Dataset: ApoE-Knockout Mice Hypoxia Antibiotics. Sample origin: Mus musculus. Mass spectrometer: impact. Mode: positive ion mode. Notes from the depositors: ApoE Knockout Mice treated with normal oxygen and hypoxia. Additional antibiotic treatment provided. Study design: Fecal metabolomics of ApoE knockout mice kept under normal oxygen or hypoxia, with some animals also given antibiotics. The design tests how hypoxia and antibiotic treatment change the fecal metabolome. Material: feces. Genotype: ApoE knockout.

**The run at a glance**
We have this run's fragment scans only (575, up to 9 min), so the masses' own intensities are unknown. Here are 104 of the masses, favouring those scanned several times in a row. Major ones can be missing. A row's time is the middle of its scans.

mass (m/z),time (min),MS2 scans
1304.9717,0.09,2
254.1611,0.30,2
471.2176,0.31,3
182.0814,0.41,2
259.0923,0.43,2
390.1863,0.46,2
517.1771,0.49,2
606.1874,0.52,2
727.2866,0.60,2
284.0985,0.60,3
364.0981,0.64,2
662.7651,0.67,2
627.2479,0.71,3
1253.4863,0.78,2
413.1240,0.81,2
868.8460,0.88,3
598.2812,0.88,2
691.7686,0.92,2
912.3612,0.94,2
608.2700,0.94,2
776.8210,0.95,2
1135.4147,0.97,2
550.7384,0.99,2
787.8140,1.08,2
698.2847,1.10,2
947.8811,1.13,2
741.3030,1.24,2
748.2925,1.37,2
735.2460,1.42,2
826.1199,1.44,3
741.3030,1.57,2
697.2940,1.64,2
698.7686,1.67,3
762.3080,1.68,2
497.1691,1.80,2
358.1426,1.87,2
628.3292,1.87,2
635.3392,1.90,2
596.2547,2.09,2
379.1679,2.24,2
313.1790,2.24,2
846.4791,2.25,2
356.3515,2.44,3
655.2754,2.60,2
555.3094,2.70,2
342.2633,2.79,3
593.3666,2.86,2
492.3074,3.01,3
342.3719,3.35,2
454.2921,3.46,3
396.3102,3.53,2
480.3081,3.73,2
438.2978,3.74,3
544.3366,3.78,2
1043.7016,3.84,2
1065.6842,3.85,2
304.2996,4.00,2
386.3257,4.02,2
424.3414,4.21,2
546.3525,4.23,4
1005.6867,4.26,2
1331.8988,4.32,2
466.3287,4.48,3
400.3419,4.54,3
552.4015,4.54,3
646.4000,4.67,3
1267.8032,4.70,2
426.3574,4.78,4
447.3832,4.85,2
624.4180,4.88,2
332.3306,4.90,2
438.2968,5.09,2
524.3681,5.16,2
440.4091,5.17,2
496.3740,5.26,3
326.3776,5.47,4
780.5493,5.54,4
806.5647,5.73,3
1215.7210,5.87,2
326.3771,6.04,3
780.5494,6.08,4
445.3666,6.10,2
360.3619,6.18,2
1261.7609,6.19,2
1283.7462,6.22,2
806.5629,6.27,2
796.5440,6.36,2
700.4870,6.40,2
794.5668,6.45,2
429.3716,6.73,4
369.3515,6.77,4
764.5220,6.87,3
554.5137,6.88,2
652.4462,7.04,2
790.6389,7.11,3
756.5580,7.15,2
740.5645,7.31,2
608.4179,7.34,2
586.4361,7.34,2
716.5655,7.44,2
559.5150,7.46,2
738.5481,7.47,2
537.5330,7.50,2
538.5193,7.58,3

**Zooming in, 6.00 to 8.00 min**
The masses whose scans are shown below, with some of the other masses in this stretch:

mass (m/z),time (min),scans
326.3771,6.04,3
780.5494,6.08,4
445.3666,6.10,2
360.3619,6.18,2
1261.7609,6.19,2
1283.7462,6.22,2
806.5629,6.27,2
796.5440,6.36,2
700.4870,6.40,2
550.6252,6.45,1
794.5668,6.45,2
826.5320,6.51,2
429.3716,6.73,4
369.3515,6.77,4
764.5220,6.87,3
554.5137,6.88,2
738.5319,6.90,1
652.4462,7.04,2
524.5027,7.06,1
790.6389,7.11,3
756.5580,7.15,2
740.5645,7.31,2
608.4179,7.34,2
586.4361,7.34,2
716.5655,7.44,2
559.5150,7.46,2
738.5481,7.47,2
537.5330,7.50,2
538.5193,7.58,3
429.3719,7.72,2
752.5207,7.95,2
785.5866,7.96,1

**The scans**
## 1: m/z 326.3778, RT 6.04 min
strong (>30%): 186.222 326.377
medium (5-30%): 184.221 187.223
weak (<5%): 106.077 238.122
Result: [M]+ of C22H48N; a weak lead is Didecyl-dimethylammonium, CCCCCCCCCC[N+](C)(C)CCCCCCCCCC or something close to it. Confidence 0.58. Class: Organonitrogen compounds. A better scan would help confirm this.
Peaks:
- 186.222 C12H28N+
- 326.377 C22H48N+ (precursor)

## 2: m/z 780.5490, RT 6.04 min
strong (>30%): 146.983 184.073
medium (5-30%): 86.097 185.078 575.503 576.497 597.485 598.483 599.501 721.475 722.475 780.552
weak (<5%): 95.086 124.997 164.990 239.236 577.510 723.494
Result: Best ion formula, uncertain: C42H80NNaO8P+. Confidence 0.62.
Peaks:
- 86.097 C5H12N+
- 95.086 C7H11+
- 721.475 C39H71NaO8P+ (C3H9N lost)
- 722.475 C38H70NNaO8P+ (C4H10 lost)
- 780.552 C42H80NNaO8P+ (precursor)

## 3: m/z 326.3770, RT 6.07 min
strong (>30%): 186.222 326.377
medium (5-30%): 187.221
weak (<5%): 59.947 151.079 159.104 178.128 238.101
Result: [M]+ of C22H48N; a weak lead is Didecyl-dimethylammonium, CCCCCCCCCC[N+](C)(C)CCCCCCCCCC or something close to it. Confidence 0.62.
Peaks:
- 186.222 C12H28N+
- 326.377 C22H48N+ (precursor)

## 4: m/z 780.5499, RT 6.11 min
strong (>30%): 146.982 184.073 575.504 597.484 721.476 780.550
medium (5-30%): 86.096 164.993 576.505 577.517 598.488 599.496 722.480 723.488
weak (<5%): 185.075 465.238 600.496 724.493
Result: Tentatively the lipid PC 34:2 (C42H80NO8P, [M+Na]+). Confidence 0.60.
Peaks:
- 86.096 C5H12N+
- 146.982 C2H5NaO4P+
- 164.993 C2H7NaO5P+
- 575.504 C37H67O4+
- 721.476 C39H71NaO8P+ (C3H9N lost)
- 780.550 C42H80NNaO8P+ (precursor)

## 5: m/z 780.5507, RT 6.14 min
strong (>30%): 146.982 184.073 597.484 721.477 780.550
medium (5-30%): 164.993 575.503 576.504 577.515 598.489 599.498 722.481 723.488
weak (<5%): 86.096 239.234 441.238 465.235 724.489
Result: Tentatively the lipid PC 34:2 (C42H80NO8P, [M+Na]+). Confidence 0.61.
Peaks:
- 86.096 C5H12N+
- 146.982 C2H5NaO4P+
- 164.993 C2H7NaO5P+
- 575.503 C37H67O4+
- 577.515 C35H70NaO4+
- 599.498 C37H68NaO4+
- 721.477 C39H71NaO8P+ (C3H9N lost)
- 780.550 C42H80NNaO8P+ (precursor)

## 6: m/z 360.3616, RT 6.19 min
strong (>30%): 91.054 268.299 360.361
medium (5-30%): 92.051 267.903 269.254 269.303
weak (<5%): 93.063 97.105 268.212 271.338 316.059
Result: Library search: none. Candidate ion formulas, none certain: C25H46N+ 0.70. Under C25H46N+: assigned product ions: 268.299 C18H38N+, 91.054 C7H7+.

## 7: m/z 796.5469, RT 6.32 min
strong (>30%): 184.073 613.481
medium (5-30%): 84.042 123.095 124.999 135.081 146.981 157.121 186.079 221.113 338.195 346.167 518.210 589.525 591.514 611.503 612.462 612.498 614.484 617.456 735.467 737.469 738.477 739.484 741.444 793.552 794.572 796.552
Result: Tentatively the lipid PC 36:5;O (C44H78NO9P, [M+H]+). Confidence 0.60.
Peaks:
- 124.999 C2H6O4P+
- 135.081 C9H11O+
- 184.073 C5H15NO4P+
- 338.195 C18H28NO5+
- 591.514 C41H67O2+
- 611.503 C40H67O4+
- 796.552 C44H79NO9P+ (precursor)

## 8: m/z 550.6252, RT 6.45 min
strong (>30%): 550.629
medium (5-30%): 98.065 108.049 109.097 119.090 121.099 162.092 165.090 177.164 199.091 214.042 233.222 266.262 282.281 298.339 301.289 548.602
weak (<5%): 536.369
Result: Best ion formula, uncertain: C38H80N+. A better scan would help confirm this.

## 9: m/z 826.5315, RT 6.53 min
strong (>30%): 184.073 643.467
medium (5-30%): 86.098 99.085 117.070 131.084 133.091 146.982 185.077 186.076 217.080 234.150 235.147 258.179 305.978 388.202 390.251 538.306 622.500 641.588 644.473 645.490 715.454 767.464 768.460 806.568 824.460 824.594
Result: Best ion formula, uncertain: C46H78NNaO8P+. Another ion of the same compound would help confirm this. Confidence 0.75.
Peaks:
- 117.070 C9H9+
- 146.982 C2H5NaO4P+
- 235.147 C18H19+
- 305.978 C10H6NNaO7P+
- 538.306 C30H46NNaO4P+
- 641.588 C43H77O3+
- 645.490 C43H65O4+
- 767.464 C43H69NaO8P+ (C3H9N lost)

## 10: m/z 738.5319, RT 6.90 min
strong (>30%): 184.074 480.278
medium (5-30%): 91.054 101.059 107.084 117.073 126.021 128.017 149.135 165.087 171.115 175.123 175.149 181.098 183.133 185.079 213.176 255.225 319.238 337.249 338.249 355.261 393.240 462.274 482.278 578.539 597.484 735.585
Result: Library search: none. No confident formula. Low-mass fragments fit 101.059 C5H9O2+, 91.054 C7H7+.

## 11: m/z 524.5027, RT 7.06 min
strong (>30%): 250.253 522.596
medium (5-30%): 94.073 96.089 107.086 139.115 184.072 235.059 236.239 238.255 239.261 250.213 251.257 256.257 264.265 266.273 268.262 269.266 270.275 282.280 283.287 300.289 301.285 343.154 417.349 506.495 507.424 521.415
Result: Tentatively the lipid Cer 33:1;O2 (C33H65NO3, [M+H]+). A better scan would help confirm this. Confidence 0.57.
Peaks:
- 107.086 C8H11+
- 250.253 C17H32N+
- 268.262 C17H34NO+
- 282.280 C18H36NO+
- 300.289 C18H38NO2+

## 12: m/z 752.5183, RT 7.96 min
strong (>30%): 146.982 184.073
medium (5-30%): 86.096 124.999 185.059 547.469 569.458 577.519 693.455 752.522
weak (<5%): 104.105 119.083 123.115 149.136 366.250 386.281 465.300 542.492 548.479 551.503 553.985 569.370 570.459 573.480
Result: Best ion formula, uncertain: C40H76NNaO8P+. Confidence 0.53.
Peaks:
- 86.096 C5H12N+
- 146.982 C2H5NaO4P+
- 185.059 C12H9O2+
- 551.503 C35H67O4+
- 569.458 C37H61O4+
- 577.519 C37H69O4+
- 752.522 C40H76NNaO8P+ (precursor)

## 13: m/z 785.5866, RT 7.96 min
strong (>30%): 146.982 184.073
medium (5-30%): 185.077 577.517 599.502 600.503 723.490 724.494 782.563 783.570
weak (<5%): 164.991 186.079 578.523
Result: [M+H]+ of PC 36:3, C44H82NO8P. What was isolated is the M+1 isotope of that ion. Confidence 0.93.

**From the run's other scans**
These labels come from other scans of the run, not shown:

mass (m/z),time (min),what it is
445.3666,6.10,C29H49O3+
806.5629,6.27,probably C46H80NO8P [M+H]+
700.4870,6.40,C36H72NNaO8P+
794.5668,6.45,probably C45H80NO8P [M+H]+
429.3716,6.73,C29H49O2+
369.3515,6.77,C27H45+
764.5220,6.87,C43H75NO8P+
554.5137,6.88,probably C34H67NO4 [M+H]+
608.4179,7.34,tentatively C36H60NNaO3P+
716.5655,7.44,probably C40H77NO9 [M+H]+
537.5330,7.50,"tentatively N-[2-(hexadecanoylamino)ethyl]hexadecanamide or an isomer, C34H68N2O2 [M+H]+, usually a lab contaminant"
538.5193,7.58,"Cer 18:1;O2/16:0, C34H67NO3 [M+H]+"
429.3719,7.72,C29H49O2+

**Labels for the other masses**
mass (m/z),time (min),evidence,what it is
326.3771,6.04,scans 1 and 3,"tentatively Didecyl-dimethylammonium or an isomer, C22H48N [M]+, usually a lab contaminant"
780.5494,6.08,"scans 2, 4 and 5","tentatively PC 34:2, C42H80NO8P [M+Na]+"
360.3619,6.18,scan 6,unassigned
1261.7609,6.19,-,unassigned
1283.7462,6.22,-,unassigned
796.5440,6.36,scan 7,"tentatively PC 36:5;O, C44H78NO9P [M+H]+"
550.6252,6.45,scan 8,tentatively C38H80N+
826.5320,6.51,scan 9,tentatively C46H78NNaO8P+
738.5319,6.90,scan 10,unassigned
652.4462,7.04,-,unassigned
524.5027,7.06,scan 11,"tentatively Cer 33:1;O2, C33H65NO3 [M+H]+"
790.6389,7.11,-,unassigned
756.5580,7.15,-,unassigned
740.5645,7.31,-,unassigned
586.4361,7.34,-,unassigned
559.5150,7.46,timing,"probably [M+Na]+ of the molecule that gives 537.5330 (tentatively N-[2-(hexadecanoylamino)ethyl]hexadecanamide or an isomer), usually a lab contaminant"
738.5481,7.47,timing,probably [M+Na]+ of the molecule that gives 716.5655 (C40H77NO9)
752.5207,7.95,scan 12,tentatively C40H76NNaO8P+
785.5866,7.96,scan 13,perhaps an isotope peak of C44H83NO8P+

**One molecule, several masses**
- At 7.44 min, 2 masses probably come from one molecule, C40H77NO9: 716.5655 [M+H]+ and 738.5481 [M+Na]+.
- At 7.50 min, 2 masses probably come from one molecule, tentatively N-[2-(hexadecanoylamino)ethyl]hexadecanamide or an isomer (C34H68N2O2), usually a lab contaminant: 537.5330 [M+H]+ and 559.5150 [M+Na]+.